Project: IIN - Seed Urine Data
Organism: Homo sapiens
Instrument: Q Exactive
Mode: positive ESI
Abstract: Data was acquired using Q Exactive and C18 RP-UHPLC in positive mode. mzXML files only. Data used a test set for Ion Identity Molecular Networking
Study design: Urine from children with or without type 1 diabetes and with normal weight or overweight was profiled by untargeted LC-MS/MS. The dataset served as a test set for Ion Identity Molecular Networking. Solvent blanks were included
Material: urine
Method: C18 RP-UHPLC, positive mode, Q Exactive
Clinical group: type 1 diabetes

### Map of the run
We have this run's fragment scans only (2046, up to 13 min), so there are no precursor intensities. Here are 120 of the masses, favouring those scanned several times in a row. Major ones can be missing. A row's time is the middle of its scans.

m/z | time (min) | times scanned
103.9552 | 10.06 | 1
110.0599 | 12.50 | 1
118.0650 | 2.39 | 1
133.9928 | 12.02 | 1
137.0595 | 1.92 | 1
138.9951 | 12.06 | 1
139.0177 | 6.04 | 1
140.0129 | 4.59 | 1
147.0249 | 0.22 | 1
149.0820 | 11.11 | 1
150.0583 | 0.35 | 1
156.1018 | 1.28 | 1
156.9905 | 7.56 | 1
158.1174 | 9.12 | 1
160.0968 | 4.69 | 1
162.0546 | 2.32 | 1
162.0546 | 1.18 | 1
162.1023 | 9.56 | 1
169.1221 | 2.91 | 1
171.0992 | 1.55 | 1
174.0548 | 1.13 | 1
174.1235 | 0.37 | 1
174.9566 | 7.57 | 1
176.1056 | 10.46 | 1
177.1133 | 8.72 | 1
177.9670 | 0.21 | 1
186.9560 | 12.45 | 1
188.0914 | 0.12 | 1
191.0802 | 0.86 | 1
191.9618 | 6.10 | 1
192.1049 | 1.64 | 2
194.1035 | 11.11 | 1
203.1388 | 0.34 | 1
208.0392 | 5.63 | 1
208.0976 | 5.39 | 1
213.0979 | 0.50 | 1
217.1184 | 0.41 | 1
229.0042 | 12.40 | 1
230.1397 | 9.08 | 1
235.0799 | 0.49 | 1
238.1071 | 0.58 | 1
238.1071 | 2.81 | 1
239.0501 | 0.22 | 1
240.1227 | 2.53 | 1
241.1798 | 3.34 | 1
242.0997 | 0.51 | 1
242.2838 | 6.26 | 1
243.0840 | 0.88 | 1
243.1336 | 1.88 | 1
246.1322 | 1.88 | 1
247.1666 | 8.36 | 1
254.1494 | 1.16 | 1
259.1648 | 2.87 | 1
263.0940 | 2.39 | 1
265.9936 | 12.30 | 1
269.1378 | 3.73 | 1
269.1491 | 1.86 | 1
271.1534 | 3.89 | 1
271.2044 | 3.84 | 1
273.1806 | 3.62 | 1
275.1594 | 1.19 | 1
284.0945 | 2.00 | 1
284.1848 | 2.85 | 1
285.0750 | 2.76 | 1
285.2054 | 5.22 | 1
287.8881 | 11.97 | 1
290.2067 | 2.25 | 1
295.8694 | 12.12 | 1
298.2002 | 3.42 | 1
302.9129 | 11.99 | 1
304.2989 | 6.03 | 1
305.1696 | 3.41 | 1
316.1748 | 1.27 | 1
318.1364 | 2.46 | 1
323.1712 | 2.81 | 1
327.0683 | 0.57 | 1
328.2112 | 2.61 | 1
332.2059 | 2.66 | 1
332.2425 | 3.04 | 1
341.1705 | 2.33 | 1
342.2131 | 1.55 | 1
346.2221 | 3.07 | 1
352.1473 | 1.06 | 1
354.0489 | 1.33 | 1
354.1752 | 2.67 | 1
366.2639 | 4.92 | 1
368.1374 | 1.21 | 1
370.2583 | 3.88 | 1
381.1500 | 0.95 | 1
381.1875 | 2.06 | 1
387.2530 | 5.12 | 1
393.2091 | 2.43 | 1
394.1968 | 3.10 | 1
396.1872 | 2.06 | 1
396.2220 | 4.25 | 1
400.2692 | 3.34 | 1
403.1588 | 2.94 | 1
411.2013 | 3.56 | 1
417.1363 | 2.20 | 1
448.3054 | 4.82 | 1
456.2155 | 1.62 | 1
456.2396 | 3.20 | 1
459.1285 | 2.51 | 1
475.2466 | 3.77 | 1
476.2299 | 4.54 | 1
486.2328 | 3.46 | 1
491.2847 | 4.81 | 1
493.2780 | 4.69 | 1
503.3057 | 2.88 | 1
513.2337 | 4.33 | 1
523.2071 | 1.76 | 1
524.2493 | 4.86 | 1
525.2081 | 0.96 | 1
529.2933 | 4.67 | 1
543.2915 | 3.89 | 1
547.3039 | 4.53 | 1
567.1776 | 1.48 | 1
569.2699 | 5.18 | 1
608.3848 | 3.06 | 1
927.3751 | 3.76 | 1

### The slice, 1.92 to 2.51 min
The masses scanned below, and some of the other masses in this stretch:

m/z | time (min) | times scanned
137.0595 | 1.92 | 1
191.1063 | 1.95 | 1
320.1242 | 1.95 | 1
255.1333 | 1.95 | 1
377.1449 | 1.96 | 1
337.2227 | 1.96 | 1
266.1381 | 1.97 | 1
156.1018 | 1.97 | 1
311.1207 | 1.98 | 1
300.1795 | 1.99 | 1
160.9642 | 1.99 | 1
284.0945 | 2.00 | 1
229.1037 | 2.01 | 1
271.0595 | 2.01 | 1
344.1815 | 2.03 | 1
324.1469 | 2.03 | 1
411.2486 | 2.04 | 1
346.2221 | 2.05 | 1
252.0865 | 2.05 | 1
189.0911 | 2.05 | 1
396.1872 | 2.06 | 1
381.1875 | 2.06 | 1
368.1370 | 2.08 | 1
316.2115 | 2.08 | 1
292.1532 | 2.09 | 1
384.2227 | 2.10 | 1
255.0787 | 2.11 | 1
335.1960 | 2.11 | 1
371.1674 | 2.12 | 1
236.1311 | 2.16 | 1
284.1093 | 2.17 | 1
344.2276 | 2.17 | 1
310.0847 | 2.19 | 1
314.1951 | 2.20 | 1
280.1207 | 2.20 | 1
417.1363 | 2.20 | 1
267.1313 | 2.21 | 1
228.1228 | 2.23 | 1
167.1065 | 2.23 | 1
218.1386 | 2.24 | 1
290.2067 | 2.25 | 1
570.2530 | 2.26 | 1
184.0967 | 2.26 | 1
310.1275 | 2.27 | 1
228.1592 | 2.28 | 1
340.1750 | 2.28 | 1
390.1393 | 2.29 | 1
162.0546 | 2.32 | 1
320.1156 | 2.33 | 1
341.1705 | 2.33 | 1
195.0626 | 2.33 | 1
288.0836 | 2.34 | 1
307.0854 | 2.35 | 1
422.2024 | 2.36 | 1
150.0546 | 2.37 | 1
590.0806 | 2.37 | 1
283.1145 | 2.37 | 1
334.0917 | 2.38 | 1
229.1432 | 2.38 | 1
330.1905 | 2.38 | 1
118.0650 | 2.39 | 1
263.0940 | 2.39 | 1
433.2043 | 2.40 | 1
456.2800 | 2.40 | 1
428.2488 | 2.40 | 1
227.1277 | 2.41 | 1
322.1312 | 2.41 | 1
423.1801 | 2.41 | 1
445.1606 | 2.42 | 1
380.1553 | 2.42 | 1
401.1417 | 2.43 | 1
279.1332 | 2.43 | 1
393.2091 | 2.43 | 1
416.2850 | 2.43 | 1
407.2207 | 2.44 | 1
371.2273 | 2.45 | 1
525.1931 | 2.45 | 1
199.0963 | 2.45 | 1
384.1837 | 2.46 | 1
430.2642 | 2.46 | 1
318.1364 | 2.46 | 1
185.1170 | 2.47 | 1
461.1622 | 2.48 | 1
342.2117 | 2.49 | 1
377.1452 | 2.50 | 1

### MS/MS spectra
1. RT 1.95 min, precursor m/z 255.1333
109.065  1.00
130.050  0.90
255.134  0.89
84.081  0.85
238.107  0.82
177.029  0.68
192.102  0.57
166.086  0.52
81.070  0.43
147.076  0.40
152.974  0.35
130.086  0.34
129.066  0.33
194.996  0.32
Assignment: Likely formula C12H18N2O4 ([M+H]+, ion C12H19N2O4+). Estimated probability 0.77. Class: Carboxylic acids and derivatives.
Chance of each structure for C12H18N2O4 [M+H]+: CCC=CC=CC(=O)NC(CCC(N)=O)C(=O)O (in silico): 0.12 | not listed: 0.88
Annotated peaks: 81.070 C6H9+ | 84.081 C5H10N+ | 109.065 C7H9O+ | 129.066 C5H9N2O2+ | 130.050 C5H8NO3+ | 130.086 C6H12NO2+ | 147.076 C5H11N2O3+ | 166.086 C9H12NO2+ | 192.102 C11H14NO2+ | 238.107 C12H16NO4+ | 255.134 C12H19N2O4+ (precursor)

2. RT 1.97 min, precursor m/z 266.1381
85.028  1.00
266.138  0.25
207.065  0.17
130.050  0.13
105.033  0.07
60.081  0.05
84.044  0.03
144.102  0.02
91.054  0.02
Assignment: Benzoyl-carnitine, C14H20NO4, [M]+, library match (level 2). SMILES C[N+](C)(C)CC(CC(=O)O)OC(=O)c1ccccc1. Class: Benzenoids > Benzene and substituted derivatives.
Annotated peaks: 60.081 C3H10N+ protonated trimethylamine | 85.028 C4H5O2+ acylcarnitine marker | 105.033 C7H5O+ benzoyl | 144.102 C7H14NO2+ | 207.065 C11H11O4+ | 266.138 C14H20NO4+ (precursor)

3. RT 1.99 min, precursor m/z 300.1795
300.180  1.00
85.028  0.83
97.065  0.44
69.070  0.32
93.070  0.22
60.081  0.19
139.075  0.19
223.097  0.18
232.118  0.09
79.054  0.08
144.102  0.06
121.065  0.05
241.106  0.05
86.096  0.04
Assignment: Fragments are those of a acylcarnitine. Mass fits CAR 8:2;O, C15H25NO5, as [M+H]+.
Annotated peaks: 60.081 C3H10N+ | 69.070 C5H9+ | 79.054 C6H7+ | 85.028 C4H5O2+ | 86.096 C5H12N+ | 93.070 C7H9+ | 97.065 C6H9O+ | 121.065 C8H9O+ | 139.075 C8H11O2+ | 144.102 C7H14NO2+ | 223.097 C12H15O4+ | 232.118 C10H18NO5+ | 241.106 C12H17O5+ | 300.180 C15H26NO5+ (precursor)

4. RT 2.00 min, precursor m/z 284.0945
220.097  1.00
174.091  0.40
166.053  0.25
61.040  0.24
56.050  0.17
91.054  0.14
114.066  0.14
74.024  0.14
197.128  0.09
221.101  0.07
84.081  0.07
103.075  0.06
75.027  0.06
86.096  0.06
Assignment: Likely formula C13H17NO4S ([M+H]+, ion C13H18NO4S+). Estimated probability 0.98. Class: Carboxylic acids and derivatives.
Chance of each structure for C13H17NO4S [M+H]+: 4-methylsulfinyl-2-[(2-phenylacetyl)amino]butanoic acid, CS(=O)CCC(NC(=O)Cc1ccccc1)C(=O)O (in silico): 0.22 | not listed: 0.78
Annotated peaks: 56.050 C3H6N+ | 74.024 C2H4NO2+ | 84.081 C5H10N+ | 86.096 C5H12N+ | 91.054 C7H7+ | 103.075 C5H11O2+ | 166.053 C5H12NO3S+ | 174.091 C11H12NO+ | 220.097 C12H14NO3+

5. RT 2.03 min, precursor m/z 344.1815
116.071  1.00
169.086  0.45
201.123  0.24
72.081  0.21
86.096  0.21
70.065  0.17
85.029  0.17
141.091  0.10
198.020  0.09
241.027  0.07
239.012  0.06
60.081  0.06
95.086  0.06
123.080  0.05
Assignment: Likely formula C15H25N3O6 ([M+H]+, ion C15H26N3O6+). Estimated probability 0.99. Class: Carboxylic acids and derivatives.
Annotated peaks: 60.081 C3H10N+ | 70.065 C4H8N+ | 72.081 C4H10N+ | 85.029 C4H5O2+ | 86.096 C5H12N+ | 95.086 C7H11+ | 116.071 C5H10NO2+ | 123.080 C8H11O+ | 141.091 C8H13O2+ | 169.086 C9H13O3+ | 201.123 C9H17N2O3+

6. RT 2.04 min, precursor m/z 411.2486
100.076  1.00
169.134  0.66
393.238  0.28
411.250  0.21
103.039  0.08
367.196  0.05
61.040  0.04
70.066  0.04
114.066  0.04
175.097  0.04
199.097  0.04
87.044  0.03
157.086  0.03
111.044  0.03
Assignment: Tentative composition C21H35N2O6+. Estimated probability 0.53.
Annotated peaks: 70.066 C4H8N+ | 100.076 C5H10NO+ | 103.039 C4H7O3+ | 169.134 C9H17N2O+ | 393.238 C21H33N2O5+ | 411.250 C21H35N2O6+ (precursor)

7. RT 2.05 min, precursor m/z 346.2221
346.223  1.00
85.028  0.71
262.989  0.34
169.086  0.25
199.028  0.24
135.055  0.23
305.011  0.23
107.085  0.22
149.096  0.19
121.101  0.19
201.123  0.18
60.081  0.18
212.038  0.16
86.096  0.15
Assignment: acylcarnitine; CAR 10:1;O2; C17H31NO6; [M+H]+. The places of the oxygens and of any double bond are not determined.
Annotated peaks: 60.081 C3H10N+ | 85.028 C4H5O2+ | 86.096 C5H12N+ | 107.085 C8H11+ | 121.101 C9H13+ | 149.096 C10H13O+ | 169.086 C9H13O3+ | 346.223 C17H32NO6+ (precursor)

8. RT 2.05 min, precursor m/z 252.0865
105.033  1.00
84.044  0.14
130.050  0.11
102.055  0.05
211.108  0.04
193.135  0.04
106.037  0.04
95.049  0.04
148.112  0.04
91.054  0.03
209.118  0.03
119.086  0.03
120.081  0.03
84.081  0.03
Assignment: Tentative: 2-(phenylcarbonylamino)pentanedioic acid (C12H13NO5, [M+H]+), O=C(O)CCC(N=C(O)c1ccccc1)C(=O)O, or a close isomer. Compound class: Organic acids and derivatives > Carboxylic acids and derivatives.
Annotated peaks: 84.044 C4H6NO+ | 95.049 C6H7O+ | 102.055 C4H8NO2+ | 105.033 C7H5O+ | 130.050 C5H8NO3+

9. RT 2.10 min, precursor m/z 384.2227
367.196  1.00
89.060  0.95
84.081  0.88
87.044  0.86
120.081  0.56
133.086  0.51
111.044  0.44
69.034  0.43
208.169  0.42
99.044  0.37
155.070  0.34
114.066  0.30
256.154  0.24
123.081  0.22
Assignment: Tentative composition C16H34NO9+. A better scan would help confirm this. Estimated probability 0.79.
Annotated peaks: 69.034 C4H5O+ | 87.044 C4H7O2+ | 89.060 C4H9O2+ | 99.044 C5H7O2+ | 111.044 C6H7O2+ | 123.081 C8H11O+ | 133.086 C6H13O3+ | 155.070 C8H11O3+ | 208.169 C13H22NO+ | 256.154 C13H22NO4+ | 367.196 C16H31O9+

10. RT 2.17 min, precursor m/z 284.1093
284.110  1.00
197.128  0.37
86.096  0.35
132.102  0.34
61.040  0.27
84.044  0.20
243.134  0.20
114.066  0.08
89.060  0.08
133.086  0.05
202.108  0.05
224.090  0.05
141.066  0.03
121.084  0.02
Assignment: Likely formula C11H19NO6 ([M+Na]+, ion C11H19NNaO6+). This ion alone may not settle the call. Estimated probability 0.72.
Annotated peaks: 84.044 C4H6NO+ | 86.096 C5H12N+ | 89.060 C4H9O2+ | 132.102 C6H14NO2+ | 133.086 C6H13O3+ | 202.108 C9H16NO4+ | 224.090 C9H15NNaO4+ | 284.110 C11H19NNaO6+ (precursor)

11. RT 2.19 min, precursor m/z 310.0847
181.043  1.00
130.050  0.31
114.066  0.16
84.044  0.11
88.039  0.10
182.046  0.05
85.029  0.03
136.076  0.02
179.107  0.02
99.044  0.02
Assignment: Neutral losses: C5H7NO3 to 181.043. Ranked ion formulas (unconfirmed): C13H16N3O4S+, score 0.53. If right, neutral C13H15N3O4S, [M+H]+. If C13H16N3O4S+: assigned ions: 181.043 C8H9N2OS+, 130.050 C5H8NO3+, 114.066 C4H8N3O+, 88.039 C3H6NO2+, 84.044 C4H6NO+.

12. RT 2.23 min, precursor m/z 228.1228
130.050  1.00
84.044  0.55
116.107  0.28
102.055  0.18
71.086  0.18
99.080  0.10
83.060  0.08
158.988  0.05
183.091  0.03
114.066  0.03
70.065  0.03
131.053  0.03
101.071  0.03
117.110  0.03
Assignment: The ion is C11H18NO4+. Estimated probability 1.00. Class: Carboxylic acids and derivatives.
Annotated peaks: 71.086 C5H11+ | 84.044 C4H6NO+ | 99.080 C6H11O+ | 102.055 C4H8NO2+ | 116.107 C6H14NO+ | 130.050 C5H8NO3+

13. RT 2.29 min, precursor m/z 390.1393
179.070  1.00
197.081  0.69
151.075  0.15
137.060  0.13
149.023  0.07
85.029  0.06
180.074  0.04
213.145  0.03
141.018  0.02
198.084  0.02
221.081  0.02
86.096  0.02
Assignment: Likely formula C16H20O10 ([M+NH4]+, ion C16H24NO10+). Estimated probability 0.95.
Annotated peaks: 85.029 C4H5O2+ | 137.060 C8H9O2+ | 149.023 C8H5O3+ | 151.075 C9H11O2+ | 179.070 C10H11O3+ | 197.081 C10H13O4+

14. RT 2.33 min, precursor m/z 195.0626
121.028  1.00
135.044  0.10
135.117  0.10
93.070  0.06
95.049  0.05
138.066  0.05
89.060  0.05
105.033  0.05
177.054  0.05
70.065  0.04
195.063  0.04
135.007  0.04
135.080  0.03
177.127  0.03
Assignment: Likely formula C8H12O4 ([M+Na]+, ion C8H12NaO4+). Estimated probability 0.82.
Annotated peaks: 89.060 C4H9O2+ | 93.070 C7H9+ | 95.049 C6H7O+ | 105.033 C7H5O+ | 121.028 C7H5O2+ | 135.044 C8H7O2+ | 195.063 C8H12NaO4+ (precursor)

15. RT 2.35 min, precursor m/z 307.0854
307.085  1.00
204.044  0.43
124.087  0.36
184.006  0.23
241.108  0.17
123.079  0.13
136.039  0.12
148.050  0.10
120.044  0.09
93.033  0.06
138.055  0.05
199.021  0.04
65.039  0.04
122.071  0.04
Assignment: [M+H]+ of C13H14N4O3S, probably Cc1cc(C)nc(NS(=O)(=O)c2ccc(NC=O)cc2)n1. Estimated probability 0.72. Class: Benzene and substituted derivatives.
Chance of each structure for C13H14N4O3S [M+H]+: Cc1cc(C)nc(NS(=O)(=O)c2ccc(NC=O)cc2)n1: 0.72 | not listed: 0.28
Annotated peaks: 65.039 C5H5+ | 93.033 C6H5O+ | 120.044 C7H6NO+ | 122.071 C6H8N3+ | 123.079 C6H9N3+• | 124.087 C6H10N3+ | 136.039 C7H6NO2+ | 138.055 C7H8NO2+ | 148.050 C7H6N3O+ | 184.006 C7H6NO3S+ | 204.044 C6H10N3O3S+ | 241.108 C13H13N4O+ | 307.085 C13H15N4O3S+ (precursor)

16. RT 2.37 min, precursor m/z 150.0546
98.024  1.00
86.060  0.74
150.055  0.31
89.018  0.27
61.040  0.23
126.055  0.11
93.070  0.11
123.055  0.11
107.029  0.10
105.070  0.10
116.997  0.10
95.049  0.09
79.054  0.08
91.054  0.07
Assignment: Tentative composition C8H8NO2+. Possibly formed in the source.

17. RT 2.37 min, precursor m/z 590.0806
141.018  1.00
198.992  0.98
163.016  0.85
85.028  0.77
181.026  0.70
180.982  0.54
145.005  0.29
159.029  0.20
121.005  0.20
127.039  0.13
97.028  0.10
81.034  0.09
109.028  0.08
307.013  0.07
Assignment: Likely formula C18H27Cl3O14 ([M+NH4]+, ion C18H31Cl3NO14+). Estimated probability 0.95. Class: Organooxygen compounds.
Chance of each structure for C18H27Cl3O14 [M+NH4]+: O=C(O)C1OC(OCC2OC(OC3(CCl)OC(CCl)C(O)C3O)C(O)C(O)C2Cl)C(O)C(O)C1O: 0.24 | O=C(O)C1OC(OC2C(OC3(CCl)OC(CCl)C(O)C3O)OC(CO)C(Cl)C2O)C(O)C(O)C1O (in silico): 0.03 | not listed: 0.73
Annotated peaks: 81.034 C5H5O+ | 85.028 C4H5O2+ | 97.028 C5H5O2+ | 109.028 C6H5O2+ | 121.005 C4H6ClO2+ | 127.039 C6H7O3+ | 141.018 C6H5O4+ | 145.005 C6H6ClO2+ | 159.029 C6H7O5+ | 163.016 C6H8ClO3+ | 180.982 C6H7Cl2O2+ | 181.026 C6H10ClO4+ | 198.992 C6H9Cl2O3+

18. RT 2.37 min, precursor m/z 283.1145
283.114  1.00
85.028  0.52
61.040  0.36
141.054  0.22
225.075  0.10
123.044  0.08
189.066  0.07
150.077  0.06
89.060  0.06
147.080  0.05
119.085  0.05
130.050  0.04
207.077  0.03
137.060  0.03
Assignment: Likely formula C12H20O6 ([M+Na]+, ion C12H20NaO6+). This ion alone may not settle the call. Estimated probability 0.89.
Annotated peaks: 85.028 C4H5O2+ | 89.060 C4H9O2+ | 119.085 C9H11+ | 123.044 C7H7O2+ | 137.060 C8H9O2+ | 141.054 C7H9O3+ | 147.080 C10H11O+ | 283.114 C12H20NaO6+ (precursor)

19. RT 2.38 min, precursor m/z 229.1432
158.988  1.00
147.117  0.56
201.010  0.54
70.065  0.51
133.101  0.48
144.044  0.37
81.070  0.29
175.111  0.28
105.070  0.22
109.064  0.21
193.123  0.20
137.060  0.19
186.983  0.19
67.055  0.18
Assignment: Neutral losses: 2 H2O to 193.123, 3 H2O to 175.111. By mass alone: 109.064 C7H9O+, 81.070 C6H9+, 70.065 C4H8N+, 67.055 C5H7+.

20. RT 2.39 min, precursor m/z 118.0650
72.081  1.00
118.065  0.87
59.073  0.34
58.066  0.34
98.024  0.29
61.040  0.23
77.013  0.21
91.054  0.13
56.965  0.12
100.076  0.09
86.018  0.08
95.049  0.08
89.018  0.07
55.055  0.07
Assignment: Tentative composition C8H8N+.

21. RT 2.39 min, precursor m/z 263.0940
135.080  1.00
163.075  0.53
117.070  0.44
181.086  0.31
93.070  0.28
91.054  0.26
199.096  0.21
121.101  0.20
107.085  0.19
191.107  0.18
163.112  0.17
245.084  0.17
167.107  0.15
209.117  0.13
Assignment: Neutral losses: H2O to 245.084. Ranked ion formulas (unconfirmed): C14H16ClN2O+, score 0.71. If right, neutral C14H15ClN2O, [M+H]+. If C14H16ClN2O+: assigned product ions: 245.084 C14H14ClN2+, 163.112 C11H15O+, 135.080 C9H11O+, 121.101 C9H13+, 117.070 C9H9+, 107.085 C8H11+, 93.070 C7H9+, 91.054 C7H7+.

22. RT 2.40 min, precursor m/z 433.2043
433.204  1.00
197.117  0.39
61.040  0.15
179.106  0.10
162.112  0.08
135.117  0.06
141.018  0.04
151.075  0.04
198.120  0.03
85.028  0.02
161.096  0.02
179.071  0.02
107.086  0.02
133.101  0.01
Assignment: Likely formula C18H34O10 ([M+Na]+, ion C18H34NaO10+). This ion alone may not settle the call. Estimated probability 0.75.
Annotated peaks: 85.028 C4H5O2+ | 107.086 C8H11+ | 135.117 C10H15+ | 141.018 C6H5O4+ | 151.075 C9H11O2+ | 161.096 C11H13O+ | 179.106 C11H15O2+ | 197.117 C11H17O3+ | 433.204 C18H34NaO10+ (precursor)

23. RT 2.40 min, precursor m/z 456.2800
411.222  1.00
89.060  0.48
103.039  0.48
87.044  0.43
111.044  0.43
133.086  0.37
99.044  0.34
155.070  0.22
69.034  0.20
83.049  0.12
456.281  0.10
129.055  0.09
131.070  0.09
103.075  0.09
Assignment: Neutral losses: C2H7N to 411.222. Ranked ion formulas (unconfirmed): C20H42NO10+, score 0.76. If C20H42NO10+: fragment formulas: 411.222 C18H35O10+, 155.070 C8H11O3+, 133.086 C6H13O3+, 131.070 C6H11O3+, 129.055 C6H9O3+, 111.044 C6H7O2+, 103.075 C5H11O2+, 103.039 C4H7O3+, 99.044 C5H7O2+, 89.060 C4H9O2+, 87.044 C4H7O2+, 83.049 C5H7O+, 69.034 C4H5O+.

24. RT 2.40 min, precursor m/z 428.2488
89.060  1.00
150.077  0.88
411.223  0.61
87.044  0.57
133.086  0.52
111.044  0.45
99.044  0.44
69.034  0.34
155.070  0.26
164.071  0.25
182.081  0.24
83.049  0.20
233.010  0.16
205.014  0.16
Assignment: Comes out with scan 22, and the two masses fit one molecule, C18H34O10, as [M+Na]+ there and [M+NH4]+ here. The ion is then C18H38NO10+.
Annotated peaks: 69.034 C4H5O+ | 83.049 C5H7O+ | 87.044 C4H7O2+ | 89.060 C4H9O2+ | 99.044 C5H7O2+ | 111.044 C6H7O2+ | 133.086 C6H13O3+ | 155.070 C8H11O3+ | 164.071 C9H10NO2+ | 182.081 C9H12NO3+ | 411.223 C18H35O10+

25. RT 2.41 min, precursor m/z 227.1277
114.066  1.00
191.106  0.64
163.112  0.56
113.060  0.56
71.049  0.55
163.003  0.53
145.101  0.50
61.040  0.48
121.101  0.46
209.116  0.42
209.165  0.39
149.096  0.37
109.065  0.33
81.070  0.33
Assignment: Possibly a dimer of the ion at 114.066. Neutral losses: H2O to 209.116, 2 H2O to 191.106, CH2O2 + H2O to 163.112, C6H10O4 to 81.070. By mass alone: 163.112 C11H15O+, 149.096 C10H13O+, 121.101 C9H13+, 113.060 C6H9O2+, 109.065 C7H9O+, 81.070 C6H9+, 71.049 C4H7O+.

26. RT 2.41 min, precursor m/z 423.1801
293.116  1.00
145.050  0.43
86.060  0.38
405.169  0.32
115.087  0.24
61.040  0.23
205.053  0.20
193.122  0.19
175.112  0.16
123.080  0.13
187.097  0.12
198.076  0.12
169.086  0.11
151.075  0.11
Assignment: [M+H]+ of C17H30N2O8S; best candidate, uncertain: CC(C)(CO)C(O)C(=O)NCCC(=O)NCCSC(=O)CC(O)CCC(=O)O. Estimated probability 0.65.
Chance of each structure for C17H30N2O8S [M+H]+: CC(C)(CO)C(O)C(=O)NCCC(=O)NCCSC(=O)CC(O)CCC(=O)O: 0.65 | not listed: 0.35
Annotated peaks: 86.060 C4H8NO+ | 115.087 C5H11N2O+ | 123.080 C8H11O+ | 145.050 C6H9O4+ | 151.075 C9H11O2+ | 169.086 C9H13O3+ | 175.112 C12H15O+ | 187.097 C9H15O4+ | 193.122 C12H17O2+ | 198.076 C9H12NO4+ | 205.053 C8H13O4S+ | 293.116 C11H21N2O5S+ | 405.169 C17H29N2O7S+

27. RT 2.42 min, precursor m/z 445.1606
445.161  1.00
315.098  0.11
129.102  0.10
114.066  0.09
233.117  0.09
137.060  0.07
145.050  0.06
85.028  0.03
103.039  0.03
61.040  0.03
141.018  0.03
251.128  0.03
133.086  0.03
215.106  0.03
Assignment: Elutes with scan 26, and together they fit one molecule, C17H30N2O8S, as [M+H]+ there and [M+Na]+ here. [M+Na]+ of C17H30N2O8S; best candidate, uncertain: CC(C)(CO)C(O)C(=O)NCCC(=O)NCCSC(=O)CC(O)CCC(=O)O. This ion alone may not settle the call. Estimated probability 0.60.
Annotated peaks: 85.028 C4H5O2+ | 103.039 C4H7O3+ | 129.102 C6H13N2O+ | 133.086 C6H13O3+ | 137.060 C8H9O2+ | 141.018 C6H5O4+ | 145.050 C6H9O4+ | 215.106 C14H15O2+ | 233.117 C14H17O3+ | 251.128 C14H19O4+ | 315.098 C11H20N2NaO5S+ | 445.161 C17H30N2NaO8S+ (precursor)

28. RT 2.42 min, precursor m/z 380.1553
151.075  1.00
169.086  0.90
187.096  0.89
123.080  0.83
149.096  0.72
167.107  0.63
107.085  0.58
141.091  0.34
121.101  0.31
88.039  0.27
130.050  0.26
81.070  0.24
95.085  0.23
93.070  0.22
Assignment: The ion is C15H26NO10+. Estimated probability 0.93.
Annotated peaks: 81.070 C6H9+ | 93.070 C7H9+ | 95.085 C7H11+ | 107.085 C8H11+ | 121.101 C9H13+ | 123.080 C8H11O+ | 141.091 C8H13O2+ | 149.096 C10H13O+ | 151.075 C9H11O2+ | 167.107 C10H15O2+ | 169.086 C9H13O3+ | 187.096 C9H15O4+

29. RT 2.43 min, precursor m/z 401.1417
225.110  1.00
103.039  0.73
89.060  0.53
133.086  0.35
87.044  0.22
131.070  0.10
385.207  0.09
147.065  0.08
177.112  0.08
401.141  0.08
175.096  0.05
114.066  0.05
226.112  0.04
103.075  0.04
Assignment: Tentative composition C16H26NaO10+. Estimated probability 0.56.
Annotated peaks: 87.044 C4H7O2+ | 89.060 C4H9O2+ | 103.039 C4H7O3+ | 131.070 C6H11O3+ | 133.086 C6H13O3+ | 147.065 C6H11O4+ | 175.096 C8H15O4+ | 177.112 C8H17O4+ | 225.110 C10H18NaO4+ | 401.141 C16H26NaO10+ (precursor)

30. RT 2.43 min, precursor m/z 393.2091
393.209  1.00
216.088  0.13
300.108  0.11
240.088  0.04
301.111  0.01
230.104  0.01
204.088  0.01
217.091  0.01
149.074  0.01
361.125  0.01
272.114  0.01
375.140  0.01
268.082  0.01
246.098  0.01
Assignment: Tentative composition C16H34NaO9+. This ion alone may not settle the call.

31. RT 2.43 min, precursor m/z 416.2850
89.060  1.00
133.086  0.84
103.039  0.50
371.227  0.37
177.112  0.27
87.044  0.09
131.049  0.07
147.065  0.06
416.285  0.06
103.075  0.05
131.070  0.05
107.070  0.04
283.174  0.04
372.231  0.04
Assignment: Likely formula C18H38O9 ([M+NH4]+, ion C18H42NO9+). Estimated probability 0.82. Class: Organooxygen compounds.
Chance of each structure for C18H38O9 [M+NH4]+: 3,6,9,12,15,18,21,24-octaoxahexacosan-1-ol, CCOCCOCCOCCOCCOCCOCCOCCOCCO: 0.41 | not listed: 0.59
Annotated peaks: 87.044 C4H7O2+ | 89.060 C4H9O2+ | 103.039 C4H7O3+ | 103.075 C5H11O2+ | 107.070 C4H11O3+ | 131.049 C9H7O+ | 131.070 C6H11O3+ | 133.086 C6H13O3+ | 147.065 C6H11O4+ | 177.112 C8H17O4+ | 371.227 C16H35O9+ | 416.285 C18H42NO9+ (precursor)

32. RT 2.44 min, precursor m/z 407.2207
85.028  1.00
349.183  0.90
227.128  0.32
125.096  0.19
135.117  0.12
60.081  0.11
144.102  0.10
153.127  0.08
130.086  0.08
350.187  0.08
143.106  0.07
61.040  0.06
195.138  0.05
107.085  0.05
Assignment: Likely formula C18H34N2O6S ([M+H]+, ion C18H35N2O6S+). A better scan would help confirm this. Estimated probability 0.84.
Chance of each structure for C18H34N2O6S [M+H]+: CCCCCC(CC(=O)OC(CC(=O)[O-])C[N+](C)(C)C)SCC(N)C(=O)O (in silico): 0.15 | not listed: 0.85
Annotated peaks: 60.081 C3H10N+ | 85.028 C4H5O2+ | 107.085 C8H11+ | 125.096 C8H13O+ | 130.086 C6H12NO2+ | 135.117 C10H15+ | 143.106 C8H15O2+ | 144.102 C7H14NO2+ | 153.127 C10H17O+ | 195.138 C12H19O2+ | 227.128 C12H19O4+

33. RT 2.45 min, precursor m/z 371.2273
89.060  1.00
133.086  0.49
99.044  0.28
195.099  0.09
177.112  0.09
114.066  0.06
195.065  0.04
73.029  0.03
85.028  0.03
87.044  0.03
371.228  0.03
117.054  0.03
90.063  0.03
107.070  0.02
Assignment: [M+H]+ of C16H34O9, probably Octaethylene glycol, OCCOCCOCCOCCOCCOCCOCCOCCO. Estimated probability 0.89. Class: Organooxygen compounds.
Chance of each structure for C16H34O9 [M+H]+: Octaethylene glycol, OCCOCCOCCOCCOCCOCCOCCOCCO: 0.89 | not listed: 0.11
Annotated peaks: 89.060 C4H9O2+ | 99.044 C5H7O2+ | 133.086 C6H13O3+ | 177.112 C8H17O4+ | 371.228 C16H35O9+ (precursor)

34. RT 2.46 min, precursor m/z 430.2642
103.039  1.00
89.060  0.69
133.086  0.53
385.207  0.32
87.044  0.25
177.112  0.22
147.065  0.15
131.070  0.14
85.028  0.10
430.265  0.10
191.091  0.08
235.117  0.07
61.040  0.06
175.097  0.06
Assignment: Likely formula C18H36O10 ([M+NH4]+, ion C18H40NO10+). Estimated probability 0.94.
Chance of each structure for C18H36O10 [M+NH4]+: CCOC(=O)COCCOCCOCCOCCOCCOCCOCCO: 0.35 | COC(=O)CCOCCOCCOCCOCCOCCOCCOCCO: 0.13 | not listed: 0.52
Annotated peaks: 85.028 C4H5O2+ | 87.044 C4H7O2+ | 89.060 C4H9O2+ | 103.039 C4H7O3+ | 131.070 C6H11O3+ | 133.086 C6H13O3+ | 147.065 C6H11O4+ | 175.097 C8H15O4+ | 177.112 C8H17O4+ | 191.091 C8H15O5+ | 235.117 C10H19O6+ | 385.207 C16H33O10+ | 430.265 C18H40NO10+ (precursor)

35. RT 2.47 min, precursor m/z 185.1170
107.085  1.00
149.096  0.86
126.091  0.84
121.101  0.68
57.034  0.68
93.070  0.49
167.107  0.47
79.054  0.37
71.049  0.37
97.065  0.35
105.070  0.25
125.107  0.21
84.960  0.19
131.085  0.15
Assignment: The ion is C10H17O3+. Estimated probability 1.00.
Annotated peaks: 57.034 C3H5O+ | 71.049 C4H7O+ | 79.054 C6H7+ | 93.070 C7H9+ | 97.065 C6H9O+ | 105.070 C8H9+ | 107.085 C8H11+ | 121.101 C9H13+ | 131.085 C10H11+ | 149.096 C10H13O+ | 167.107 C10H15O2+

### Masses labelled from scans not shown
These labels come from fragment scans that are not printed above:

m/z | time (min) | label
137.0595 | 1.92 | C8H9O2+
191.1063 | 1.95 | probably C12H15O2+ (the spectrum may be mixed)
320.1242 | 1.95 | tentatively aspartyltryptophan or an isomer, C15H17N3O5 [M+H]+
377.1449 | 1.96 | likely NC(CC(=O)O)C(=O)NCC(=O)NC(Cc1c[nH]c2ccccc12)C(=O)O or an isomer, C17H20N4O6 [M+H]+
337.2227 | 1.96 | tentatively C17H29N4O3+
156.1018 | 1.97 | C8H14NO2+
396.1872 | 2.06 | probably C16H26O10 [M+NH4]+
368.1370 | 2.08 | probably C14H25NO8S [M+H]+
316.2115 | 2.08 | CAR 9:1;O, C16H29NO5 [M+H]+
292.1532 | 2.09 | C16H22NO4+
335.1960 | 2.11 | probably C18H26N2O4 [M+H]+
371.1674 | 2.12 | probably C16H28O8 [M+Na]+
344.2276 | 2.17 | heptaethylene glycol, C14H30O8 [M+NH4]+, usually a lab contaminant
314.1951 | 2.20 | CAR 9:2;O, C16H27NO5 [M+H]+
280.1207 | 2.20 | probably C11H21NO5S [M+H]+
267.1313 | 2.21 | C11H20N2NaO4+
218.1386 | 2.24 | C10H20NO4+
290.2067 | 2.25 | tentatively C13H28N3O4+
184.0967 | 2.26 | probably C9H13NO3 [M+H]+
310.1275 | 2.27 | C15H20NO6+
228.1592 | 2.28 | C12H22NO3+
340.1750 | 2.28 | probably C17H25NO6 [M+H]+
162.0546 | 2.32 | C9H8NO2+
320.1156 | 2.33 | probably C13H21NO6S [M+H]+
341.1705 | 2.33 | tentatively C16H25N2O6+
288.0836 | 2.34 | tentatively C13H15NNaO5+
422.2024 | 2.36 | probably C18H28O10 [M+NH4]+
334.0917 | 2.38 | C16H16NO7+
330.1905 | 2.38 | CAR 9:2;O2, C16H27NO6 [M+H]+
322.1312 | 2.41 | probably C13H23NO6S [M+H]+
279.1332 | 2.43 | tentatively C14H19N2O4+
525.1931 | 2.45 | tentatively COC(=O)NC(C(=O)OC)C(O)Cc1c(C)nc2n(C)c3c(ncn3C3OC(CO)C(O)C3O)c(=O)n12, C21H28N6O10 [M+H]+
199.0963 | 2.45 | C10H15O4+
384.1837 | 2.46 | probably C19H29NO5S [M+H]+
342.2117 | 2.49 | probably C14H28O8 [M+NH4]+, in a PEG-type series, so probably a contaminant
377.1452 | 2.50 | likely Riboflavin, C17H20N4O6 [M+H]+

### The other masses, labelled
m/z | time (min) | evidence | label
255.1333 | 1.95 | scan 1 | probably C12H18N2O4 [M+H]+
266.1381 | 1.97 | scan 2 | putatively Benzoyl-carnitine, C14H20NO4 [M]+
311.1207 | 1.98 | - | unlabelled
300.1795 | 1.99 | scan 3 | CAR 8:2;O, C15H25NO5 [M+H]+
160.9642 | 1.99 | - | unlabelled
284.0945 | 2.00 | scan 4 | probably C13H17NO4S [M+H]+
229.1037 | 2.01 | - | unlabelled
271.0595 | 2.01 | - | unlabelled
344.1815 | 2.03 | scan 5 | probably C15H25N3O6 [M+H]+
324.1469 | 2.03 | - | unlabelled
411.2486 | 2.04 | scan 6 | tentatively C21H35N2O6+
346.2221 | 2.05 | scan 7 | CAR 10:1;O2, C17H31NO6 [M+H]+
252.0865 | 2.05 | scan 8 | tentatively 2-(phenylcarbonylamino)pentanedioic acid or an isomer, C12H13NO5 [M+H]+
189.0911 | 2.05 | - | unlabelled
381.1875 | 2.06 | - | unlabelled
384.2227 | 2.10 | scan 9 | tentatively C16H34NO9+
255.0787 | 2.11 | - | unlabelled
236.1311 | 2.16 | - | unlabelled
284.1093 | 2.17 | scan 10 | probably C11H19NO6 [M+Na]+
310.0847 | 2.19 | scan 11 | unlabelled
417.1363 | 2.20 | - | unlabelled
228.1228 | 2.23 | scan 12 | C11H18NO4+
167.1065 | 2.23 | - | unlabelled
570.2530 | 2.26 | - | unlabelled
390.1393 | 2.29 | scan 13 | probably C16H20O10 [M+NH4]+
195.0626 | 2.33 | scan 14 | probably C8H12O4 [M+Na]+
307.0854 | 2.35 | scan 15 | likely Cc1cc(C)nc(NS(=O)(=O)c2ccc(NC=O)cc2)n1, C13H14N4O3S [M+H]+
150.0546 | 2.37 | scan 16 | tentatively C8H8NO2+
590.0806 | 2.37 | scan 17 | probably C18H27Cl3O14 [M+NH4]+
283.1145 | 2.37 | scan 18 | probably C12H20O6 [M+Na]+
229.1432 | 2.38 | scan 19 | unlabelled
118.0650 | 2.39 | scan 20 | tentatively C8H8N+
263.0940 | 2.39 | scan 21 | unlabelled
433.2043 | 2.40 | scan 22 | probably C18H34O10 [M+Na]+
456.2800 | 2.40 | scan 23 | unlabelled
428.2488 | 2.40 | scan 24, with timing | probably [M+NH4]+ of the molecule that gives 433.2043 (C18H34O10)
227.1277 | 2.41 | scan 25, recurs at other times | unlabelled (perhaps background, or a peak's tail)
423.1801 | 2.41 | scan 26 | tentatively CC(C)(CO)C(O)C(=O)NCCC(=O)NCCSC(=O)CC(O)CCC(=O)O, C17H30N2O8S [M+H]+
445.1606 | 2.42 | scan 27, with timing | probably [M+Na]+ of the molecule that gives 423.1801 (C17H30N2O8S)
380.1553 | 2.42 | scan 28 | C15H26NO10+
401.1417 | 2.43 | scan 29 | tentatively C16H26NaO10+
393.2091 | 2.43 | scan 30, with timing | probably [M+Na]+ of the molecule that gives 371.2273 (likely Octaethylene glycol), usually a lab contaminant
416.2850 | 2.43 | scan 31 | probably C18H38O9 [M+NH4]+
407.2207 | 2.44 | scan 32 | probably C18H34N2O6S [M+H]+
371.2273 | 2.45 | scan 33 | likely Octaethylene glycol, C16H34O9 [M+H]+, usually a lab contaminant
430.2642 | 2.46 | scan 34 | probably C18H36O10 [M+NH4]+, in a PEG-type series, so probably a contaminant
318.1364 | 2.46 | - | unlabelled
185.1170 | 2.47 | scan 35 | C10H17O3+
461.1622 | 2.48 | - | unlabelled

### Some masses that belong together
- At 2.40 min, 2 masses probably come from one molecule, C18H34O10: 433.2043 [M+Na]+ and 428.2488 [M+NH4]+.
- At 2.41 min, 2 masses probably come from one molecule, tentatively CC(C)(CO)C(O)C(=O)NCCC(=O)NCCSC(=O)CC(O)CCC(=O)O (C17H30N2O8S): 423.1801 [M+H]+ and 445.1606 [M+Na]+.
- At 2.45 min, 2 masses probably come from one molecule, likely Octaethylene glycol (C16H34O9), usually a lab contaminant: 371.2273 [M+H]+ and 393.2091 [M+Na]+.